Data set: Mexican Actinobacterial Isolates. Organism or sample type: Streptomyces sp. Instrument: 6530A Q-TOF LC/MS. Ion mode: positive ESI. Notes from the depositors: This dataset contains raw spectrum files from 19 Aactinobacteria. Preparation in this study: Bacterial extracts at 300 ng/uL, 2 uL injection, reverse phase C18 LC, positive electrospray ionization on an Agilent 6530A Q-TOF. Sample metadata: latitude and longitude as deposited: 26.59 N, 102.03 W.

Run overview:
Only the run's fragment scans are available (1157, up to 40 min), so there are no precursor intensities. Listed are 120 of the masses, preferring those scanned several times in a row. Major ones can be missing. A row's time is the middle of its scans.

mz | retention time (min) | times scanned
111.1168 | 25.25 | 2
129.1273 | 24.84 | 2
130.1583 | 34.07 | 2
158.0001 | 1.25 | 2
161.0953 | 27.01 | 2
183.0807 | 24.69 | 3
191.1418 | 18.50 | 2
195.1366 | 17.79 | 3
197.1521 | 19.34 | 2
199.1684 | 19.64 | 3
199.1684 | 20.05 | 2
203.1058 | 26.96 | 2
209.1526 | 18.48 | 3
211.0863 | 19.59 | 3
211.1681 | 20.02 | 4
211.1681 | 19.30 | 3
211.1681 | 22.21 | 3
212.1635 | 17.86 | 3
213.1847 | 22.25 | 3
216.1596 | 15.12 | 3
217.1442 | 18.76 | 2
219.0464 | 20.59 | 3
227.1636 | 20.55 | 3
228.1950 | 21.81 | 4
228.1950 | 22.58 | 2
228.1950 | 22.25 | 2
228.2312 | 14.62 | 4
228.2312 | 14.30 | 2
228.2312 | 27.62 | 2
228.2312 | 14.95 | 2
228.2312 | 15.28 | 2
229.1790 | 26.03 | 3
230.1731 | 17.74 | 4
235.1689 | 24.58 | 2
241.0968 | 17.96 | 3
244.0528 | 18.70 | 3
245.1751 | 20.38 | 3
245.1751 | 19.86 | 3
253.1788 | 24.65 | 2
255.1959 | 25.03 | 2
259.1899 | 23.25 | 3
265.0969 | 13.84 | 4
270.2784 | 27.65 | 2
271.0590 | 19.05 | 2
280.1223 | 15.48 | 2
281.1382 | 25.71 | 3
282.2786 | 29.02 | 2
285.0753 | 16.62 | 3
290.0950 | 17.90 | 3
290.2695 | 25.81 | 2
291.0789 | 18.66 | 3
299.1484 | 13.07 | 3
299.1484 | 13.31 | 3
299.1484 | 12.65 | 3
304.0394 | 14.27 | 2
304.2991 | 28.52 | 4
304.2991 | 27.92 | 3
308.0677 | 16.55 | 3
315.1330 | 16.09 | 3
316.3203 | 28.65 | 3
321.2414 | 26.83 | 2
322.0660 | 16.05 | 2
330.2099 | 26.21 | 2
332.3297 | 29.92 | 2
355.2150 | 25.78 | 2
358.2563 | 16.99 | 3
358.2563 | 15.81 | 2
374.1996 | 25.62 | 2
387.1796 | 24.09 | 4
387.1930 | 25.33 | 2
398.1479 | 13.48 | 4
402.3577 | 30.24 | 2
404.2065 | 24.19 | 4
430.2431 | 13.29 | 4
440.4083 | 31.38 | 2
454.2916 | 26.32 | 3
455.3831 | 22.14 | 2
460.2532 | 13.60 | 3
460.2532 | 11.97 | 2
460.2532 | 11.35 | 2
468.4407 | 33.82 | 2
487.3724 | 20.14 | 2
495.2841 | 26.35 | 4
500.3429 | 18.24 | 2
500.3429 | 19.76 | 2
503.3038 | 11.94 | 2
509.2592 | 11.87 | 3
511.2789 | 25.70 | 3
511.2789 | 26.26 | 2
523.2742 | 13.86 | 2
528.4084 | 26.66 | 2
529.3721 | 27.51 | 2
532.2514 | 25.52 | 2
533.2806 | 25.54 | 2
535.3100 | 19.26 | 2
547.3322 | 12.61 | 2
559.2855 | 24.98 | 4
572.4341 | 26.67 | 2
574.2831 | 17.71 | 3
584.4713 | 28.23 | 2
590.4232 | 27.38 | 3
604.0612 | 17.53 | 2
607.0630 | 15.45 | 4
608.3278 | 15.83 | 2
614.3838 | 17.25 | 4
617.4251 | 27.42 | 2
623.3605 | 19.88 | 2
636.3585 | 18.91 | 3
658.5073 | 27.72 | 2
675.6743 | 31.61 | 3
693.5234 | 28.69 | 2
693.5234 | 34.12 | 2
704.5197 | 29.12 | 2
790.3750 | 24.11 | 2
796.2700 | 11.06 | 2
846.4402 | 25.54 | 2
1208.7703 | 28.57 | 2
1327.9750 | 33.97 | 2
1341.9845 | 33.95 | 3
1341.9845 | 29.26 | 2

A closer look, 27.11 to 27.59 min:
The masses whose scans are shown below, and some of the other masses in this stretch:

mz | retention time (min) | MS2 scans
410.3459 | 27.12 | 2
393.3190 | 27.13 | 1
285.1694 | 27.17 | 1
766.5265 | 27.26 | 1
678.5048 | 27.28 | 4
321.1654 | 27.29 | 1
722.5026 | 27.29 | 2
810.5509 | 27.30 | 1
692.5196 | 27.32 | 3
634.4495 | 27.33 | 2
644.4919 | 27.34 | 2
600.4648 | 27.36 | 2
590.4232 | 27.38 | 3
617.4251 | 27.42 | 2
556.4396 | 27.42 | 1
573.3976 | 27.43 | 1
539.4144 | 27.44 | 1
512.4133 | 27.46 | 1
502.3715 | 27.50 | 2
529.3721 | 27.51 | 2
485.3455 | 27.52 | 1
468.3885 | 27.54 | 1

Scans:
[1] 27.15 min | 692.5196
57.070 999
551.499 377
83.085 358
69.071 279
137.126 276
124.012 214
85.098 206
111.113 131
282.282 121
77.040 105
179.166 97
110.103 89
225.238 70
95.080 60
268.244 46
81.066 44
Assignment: Fragments are those of a phosphatidylethanolamine. Mass fits PE 32:0, C37H74NO8P, as [M+H]+.
Peaks:
57.070 = C4H9+
69.071 = C5H9+
77.040 = C6H5+
83.085 = C6H11+
282.282 = C18H36NO+
551.499 = C35H67O4+

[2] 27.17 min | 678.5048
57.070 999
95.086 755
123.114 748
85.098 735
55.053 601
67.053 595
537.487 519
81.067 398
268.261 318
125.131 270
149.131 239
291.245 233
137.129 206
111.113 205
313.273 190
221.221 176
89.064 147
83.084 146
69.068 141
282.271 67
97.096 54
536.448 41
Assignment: Fragments are those of a phosphatidylethanolamine. Mass fits PE 31:0, C36H72NO8P, as [M+H]+.
Peaks:
55.053 = C4H7+
57.070 = C4H9+
67.053 = C5H7+
69.068 = C5H9+
83.084 = C6H11+
95.086 = C7H11+
125.131 = C9H17+
149.131 = C11H17+
268.261 = C17H34NO+
313.273 = C19H37O3+
537.487 = C34H65O4+

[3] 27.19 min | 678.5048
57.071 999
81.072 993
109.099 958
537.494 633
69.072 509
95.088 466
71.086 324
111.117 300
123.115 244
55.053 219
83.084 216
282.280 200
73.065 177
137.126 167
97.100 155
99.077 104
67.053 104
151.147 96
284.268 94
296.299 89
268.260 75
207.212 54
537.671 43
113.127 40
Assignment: [M+H]+ of PE 31:0, C36H72NO8P (rule-based lipid annotation).
Peaks:
55.053 = C4H7+
57.071 = C4H9+
67.053 = C5H7+
71.086 = C5H11+
73.065 = C4H9O+
83.084 = C6H11+
97.100 = C7H13+
111.117 = C8H15+
123.115 = C9H15+
151.147 = C11H19+
207.212 = C15H27+
268.260 = C17H34NO+
282.280 = C18H36NO+

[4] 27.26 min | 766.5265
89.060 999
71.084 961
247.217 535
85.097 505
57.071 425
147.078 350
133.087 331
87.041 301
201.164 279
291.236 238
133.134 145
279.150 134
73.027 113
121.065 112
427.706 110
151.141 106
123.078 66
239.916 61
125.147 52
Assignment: Tentative composition C39H76NO13+. This scan alone may not settle the call. Estimated probability 0.73.
Peaks:
57.071 = C4H9+
71.084 = C5H11+
73.027 = C3H5O2+
89.060 = C4H9O2+
121.065 = C8H9O+
133.087 = C6H13O3+
201.164 = C15H21+
Structure candidates for C39H72O13 [M+NH4]+, most likely first:
CCCCCCCCCc1ccc(OCCOCCOCCOCCOCCOCCOCCOCCOCCOCCOCCOCCO)cc1 (27%)
other (73%)

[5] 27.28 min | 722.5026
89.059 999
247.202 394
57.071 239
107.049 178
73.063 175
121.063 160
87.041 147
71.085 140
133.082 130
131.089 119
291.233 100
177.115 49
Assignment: [M+NH4]+ of C37H68O12; a weak lead is CCCCCCCCCc1ccc(OCCOCCOCCOCCOCCOCCOCCOCCOCCOCCOCCO)cc1 or something close to it. Estimated probability 0.52. Class: Phenol ethers.
Peaks:
57.071 = C4H9+
71.085 = C5H11+
73.063 = C4H9O+
89.059 = C4H9O2+
107.049 = C7H7O+
121.063 = C8H9O+
247.202 = C17H27O+
291.233 = C19H31O2+
Structure candidates for C37H68O12 [M+NH4]+, most likely first:
CCCCCCCCCc1ccc(OCCOCCOCCOCCOCCOCCOCCOCCOCCOCCOCCO)cc1 (37%)
CCCCCCC(C)(C)c1ccc(OCCOCCOCCOCCOCCOCCOCCOCCOCCOCCOCCO)cc1 (11%)
CCC(C)CCC(CC)c1ccc(OCCOCCOCCOCCOCCOCCOCCOCCOCCOCCOCCO)cc1 (6%)
other (46%)

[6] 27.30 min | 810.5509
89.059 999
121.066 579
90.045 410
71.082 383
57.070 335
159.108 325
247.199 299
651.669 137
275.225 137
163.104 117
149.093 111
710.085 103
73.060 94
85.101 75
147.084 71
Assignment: Tentative composition C41H80NO14+. This scan alone may not settle the call. Estimated probability 0.71.
Peaks:
57.070 = C4H9+
85.101 = C6H13+
89.059 = C4H9O2+
121.066 = C8H9O+
Structure candidates for C41H76O14 [M+NH4]+, most likely first:
CCCCCCCCCc1ccc(OCCOCCOCCOCCOCCOCCOCCOCCOCCOCCOCCOCCOCCO)cc1 (29%)
CCCCCCC(C)(C)c1ccc(OCCOCCOCCOCCOCCOCCOCCOCCOCCOCCOCCOCCOCCO)cc1 (4%)
CCC(C)CCC(CC)c1ccc(OCCOCCOCCOCCOCCOCCOCCOCCOCCOCCOCCOCCOCCO)cc1 (3%)
other (64%)

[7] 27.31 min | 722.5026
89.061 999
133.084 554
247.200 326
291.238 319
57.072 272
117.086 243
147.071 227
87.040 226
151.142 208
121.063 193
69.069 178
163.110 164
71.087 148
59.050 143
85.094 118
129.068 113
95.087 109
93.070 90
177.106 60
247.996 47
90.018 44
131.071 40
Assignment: Tentative composition C37H72NO12+. This scan alone may not settle the call. Much of the strong signal is not assigned to this ion.

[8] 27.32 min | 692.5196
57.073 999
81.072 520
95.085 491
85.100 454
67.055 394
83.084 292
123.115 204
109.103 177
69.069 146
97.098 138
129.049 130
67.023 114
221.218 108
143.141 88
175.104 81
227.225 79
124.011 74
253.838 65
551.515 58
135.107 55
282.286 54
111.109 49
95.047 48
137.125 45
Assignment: Tentative composition C37H75NO8P+. This scan alone may not settle the call. Much of the strong signal is not assigned to this ion.

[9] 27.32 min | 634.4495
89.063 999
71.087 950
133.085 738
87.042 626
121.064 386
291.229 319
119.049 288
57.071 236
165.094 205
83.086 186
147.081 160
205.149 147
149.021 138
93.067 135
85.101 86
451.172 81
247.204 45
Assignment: Composition C33H64NO10+; not identified further. Estimated probability 1.00.
Peaks:
57.071 = C4H9+
71.087 = C5H11+
83.086 = C6H11+
85.101 = C6H13+
87.042 = C4H7O2+
119.049 = C8H7O+
121.064 = C8H9O+
133.085 = C6H13O3+
147.081 = C10H11O+
247.204 = C17H27O+
291.229 = C19H31O2+

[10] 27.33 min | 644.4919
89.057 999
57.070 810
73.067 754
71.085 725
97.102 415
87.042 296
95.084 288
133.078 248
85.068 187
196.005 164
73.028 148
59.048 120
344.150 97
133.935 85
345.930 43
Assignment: Composition C32H70NO11+; not identified further. This scan alone may not settle the call.

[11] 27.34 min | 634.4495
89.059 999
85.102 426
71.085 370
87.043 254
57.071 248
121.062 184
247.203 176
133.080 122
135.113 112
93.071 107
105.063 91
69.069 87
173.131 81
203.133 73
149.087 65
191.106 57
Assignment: [M+NH4]+ of C33H60O10: Nonoxynol-9, CCCCCCCCCc1ccc(OCCOCCOCCOCCOCCOCCOCCOCCOCCO)cc1, or an isomer much like it. Estimated probability 0.99. Class: Phenol ethers.
Peaks:
57.071 = C4H9+
69.069 = C5H9+
71.085 = C5H11+
85.102 = C6H13+
87.043 = C4H7O2+
89.059 = C4H9O2+
93.071 = C7H9+
173.131 = C13H17+
191.106 = C12H15O2+
247.203 = C17H27O+
Structure candidates for C33H60O10 [M+NH4]+, most likely first:
Nonoxynol-9, CCCCCCCCCc1ccc(OCCOCCOCCOCCOCCOCCOCCOCCOCCO)cc1 (44%)
other (56%)

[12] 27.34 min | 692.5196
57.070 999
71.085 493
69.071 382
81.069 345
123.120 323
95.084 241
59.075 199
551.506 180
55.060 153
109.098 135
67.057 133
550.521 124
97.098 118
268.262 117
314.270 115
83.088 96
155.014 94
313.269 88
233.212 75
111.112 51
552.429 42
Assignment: Probably PE 32:0, C37H74NO8P, as [M+H]+. Estimated probability 0.78.
Peaks:
57.070 = C4H9+
69.071 = C5H9+
71.085 = C5H11+
81.069 = C6H9+
95.084 = C7H11+
233.212 = C13H29O3+
268.262 = C17H34NO+
314.270 = C18H36NO3+
550.521 = C35H68NO3+
551.506 = C35H67O4+

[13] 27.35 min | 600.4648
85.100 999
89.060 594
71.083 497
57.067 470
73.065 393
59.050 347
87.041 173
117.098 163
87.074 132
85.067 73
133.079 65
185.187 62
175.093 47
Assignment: [M+NH4]+ of C30H62O10; a weak lead is Polidocanol, CCCCCCCCCCCCOCCOCCOCCOCCOCCOCCOCCOCCOCCO or something close to it. This scan alone may not settle the call. Estimated probability 0.60.
Peaks:
59.050 = C3H7O+
73.065 = C4H9O+
85.100 = C6H13+
89.060 = C4H9O2+

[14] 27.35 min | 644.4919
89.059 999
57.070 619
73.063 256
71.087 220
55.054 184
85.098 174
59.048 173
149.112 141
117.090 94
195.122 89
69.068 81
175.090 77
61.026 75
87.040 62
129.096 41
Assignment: Ion C32H70NO11+, likely [M+NH4]+ of C32H66O11; structure open. Estimated probability 0.92. Class: Organooxygen compounds.
Peaks:
55.054 = C4H7+
57.070 = C4H9+
59.048 = C3H7O+
61.026 = C2H5O2+
71.087 = C5H11+
73.063 = C4H9O+
89.059 = C4H9O2+
117.090 = C6H13O2+
195.122 = C8H19O5+
Structure candidates for C32H66O11 [M+NH4]+, most likely first:
CCCCCCCCCCCCOCCOCCOCCOCCOCCOCCOCCOCCOCCOCCO (50%)
CCCCCCCCCCOCCOCCOCCOCCOCCOCCOCCOCCOCCOCCOCC (7%)
CCCCCCCCOCCOCCOCCOCCOCCOCCOCCOCCOCCOCCOCCCC (4%)
other (39%)

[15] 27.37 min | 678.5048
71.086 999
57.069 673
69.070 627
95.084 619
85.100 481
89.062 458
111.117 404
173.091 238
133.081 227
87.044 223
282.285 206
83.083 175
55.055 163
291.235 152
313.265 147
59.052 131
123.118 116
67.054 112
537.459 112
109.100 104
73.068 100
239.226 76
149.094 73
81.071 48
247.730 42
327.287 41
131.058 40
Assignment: Tentative composition C36H73NO8P+. Estimated probability 0.74. Class: Glycerophospholipids.
Peaks:
55.055 = C4H7+
57.069 = C4H9+
67.054 = C5H7+
69.070 = C5H9+
71.086 = C5H11+
81.071 = C6H9+
83.083 = C6H11+
85.100 = C6H13+
87.044 = C4H7O2+
95.084 = C7H11+
109.100 = C8H13+
111.117 = C8H15+
123.118 = C9H15+
149.094 = C10H13O+
291.235 = C19H31O2+
327.287 = C20H39O3+
537.459 = C30H66O5P+

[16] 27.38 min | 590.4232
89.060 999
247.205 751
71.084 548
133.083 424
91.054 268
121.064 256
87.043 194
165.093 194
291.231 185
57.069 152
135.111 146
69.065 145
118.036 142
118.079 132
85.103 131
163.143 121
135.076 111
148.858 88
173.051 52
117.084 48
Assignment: Likely CCCCCCCCCc1ccc(OCCOCCOCCOCCOCCOCCOCCOCCO)cc1 (C31H56O9, [M+NH4]+). Estimated probability 0.72.
Peaks:
57.069 = C4H9+ (*CCCC)
71.084 = C5H11+ (*CCCCC)
87.043 = C4H7O2+
91.054 = C7H7+ benzyl/tropylium
121.064 = C8H9O+
247.205 = C17H27O+ (*CCOc1ccc(CCCCCCCCC)cc1)
291.231 = C19H31O2+ (*CCOCCOc1ccc(CCCCCCCCC)cc1)
Structure candidates for C31H56O9 [M+NH4]+, most likely first:
CCCCCCCCCc1ccc(OCCOCCOCCOCCOCCOCCOCCOCCO)cc1 (72%)
other (28%)

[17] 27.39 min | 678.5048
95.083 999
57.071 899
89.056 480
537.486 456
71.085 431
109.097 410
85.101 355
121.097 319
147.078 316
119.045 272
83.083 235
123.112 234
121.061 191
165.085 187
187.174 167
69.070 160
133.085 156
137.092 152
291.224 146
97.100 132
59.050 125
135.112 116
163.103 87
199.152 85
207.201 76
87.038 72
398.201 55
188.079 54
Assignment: Level 3: PE 31:0 | C36H72NO8P | [M+H]+. Sum composition; the individual chains are not resolved.
Peaks:
57.071 = C4H9+
59.050 = C3H7O+
69.070 = C5H9+
71.085 = C5H11+
85.101 = C6H13+
97.100 = C7H13+
537.486 = C34H65O4+

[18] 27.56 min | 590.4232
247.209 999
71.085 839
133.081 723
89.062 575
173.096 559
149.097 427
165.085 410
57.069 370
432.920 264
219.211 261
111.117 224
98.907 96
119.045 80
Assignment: Tentative composition C31H60NO9+.

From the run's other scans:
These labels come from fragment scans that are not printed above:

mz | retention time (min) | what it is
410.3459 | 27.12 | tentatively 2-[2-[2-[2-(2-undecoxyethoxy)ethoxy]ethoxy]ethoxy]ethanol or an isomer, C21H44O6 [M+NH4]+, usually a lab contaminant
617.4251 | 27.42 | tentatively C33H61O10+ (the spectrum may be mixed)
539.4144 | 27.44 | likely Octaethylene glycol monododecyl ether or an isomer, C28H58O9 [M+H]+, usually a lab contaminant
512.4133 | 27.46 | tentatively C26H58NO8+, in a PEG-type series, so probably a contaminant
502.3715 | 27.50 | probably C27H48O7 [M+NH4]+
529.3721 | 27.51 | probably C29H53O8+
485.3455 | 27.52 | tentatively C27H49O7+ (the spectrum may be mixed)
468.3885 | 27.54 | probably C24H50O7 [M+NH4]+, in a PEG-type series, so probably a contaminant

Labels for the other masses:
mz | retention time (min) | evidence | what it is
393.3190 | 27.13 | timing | probably [M+H]+ of the molecule that gives 410.3459 (C21H44O6), usually a lab contaminant
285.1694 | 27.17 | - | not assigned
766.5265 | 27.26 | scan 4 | tentatively C39H76NO13+
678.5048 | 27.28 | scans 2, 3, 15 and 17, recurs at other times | PE 31:0, C36H72NO8P [M+H]+ (perhaps background, or a peak's tail)
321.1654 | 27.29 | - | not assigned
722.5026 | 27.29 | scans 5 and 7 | tentatively CCCCCCCCCc1ccc(OCCOCCOCCOCCOCCOCCOCCOCCOCCOCCOCCO)cc1 or an isomer, C37H68O12 [M+NH4]+, usually a lab contaminant
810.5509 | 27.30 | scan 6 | tentatively C41H80NO14+
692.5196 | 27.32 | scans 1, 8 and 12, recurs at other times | PE 32:0, C37H74NO8P [M+H]+ (perhaps background, or a peak's tail)
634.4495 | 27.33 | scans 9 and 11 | Nonoxynol-9 or an isomer, C33H60O10 [M+NH4]+, usually a lab contaminant
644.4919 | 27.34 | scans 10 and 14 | probably C32H66O11 [M+NH4]+, in a PEG-type series, so probably a contaminant
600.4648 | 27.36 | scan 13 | tentatively Polidocanol or an isomer, C30H62O10 [M+NH4]+, usually a lab contaminant
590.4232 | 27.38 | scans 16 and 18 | likely CCCCCCCCCc1ccc(OCCOCCOCCOCCOCCOCCOCCOCCO)cc1, C31H56O9 [M+NH4]+, usually a lab contaminant
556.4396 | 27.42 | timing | probably [M+NH4]+ of the molecule that gives 539.4144 (likely Octaethylene glycol monododecyl ether or an isomer), usually a lab contaminant
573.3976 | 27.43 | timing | probably [M+H]+ of the molecule that gives 590.4232 (likely CCCCCCCCCc1ccc(OCCOCCOCCOCCOCCOCCOCCOCCO)cc1), usually a lab contaminant

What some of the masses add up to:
- At 27.12 min, 2 masses probably come from one molecule, tentatively 2-[2-[2-[2-(2-undecoxyethoxy)ethoxy]ethoxy]ethoxy]ethanol or an isomer (C21H44O6), usually a lab contaminant: 410.3459 [M+NH4]+ and 393.3190 [M+H]+.
- At 27.38 min, 2 masses probably come from one molecule, likely CCCCCCCCCc1ccc(OCCOCCOCCOCCOCCOCCOCCOCCO)cc1 (C31H56O9), usually a lab contaminant: 590.4232 [M+NH4]+ and 573.3976 [M+H]+.
- At 27.44 min, 2 masses probably come from one molecule, likely Octaethylene glycol monododecyl ether or an isomer (C28H58O9), usually a lab contaminant: 539.4144 [M+H]+ and 556.4396 [M+NH4]+.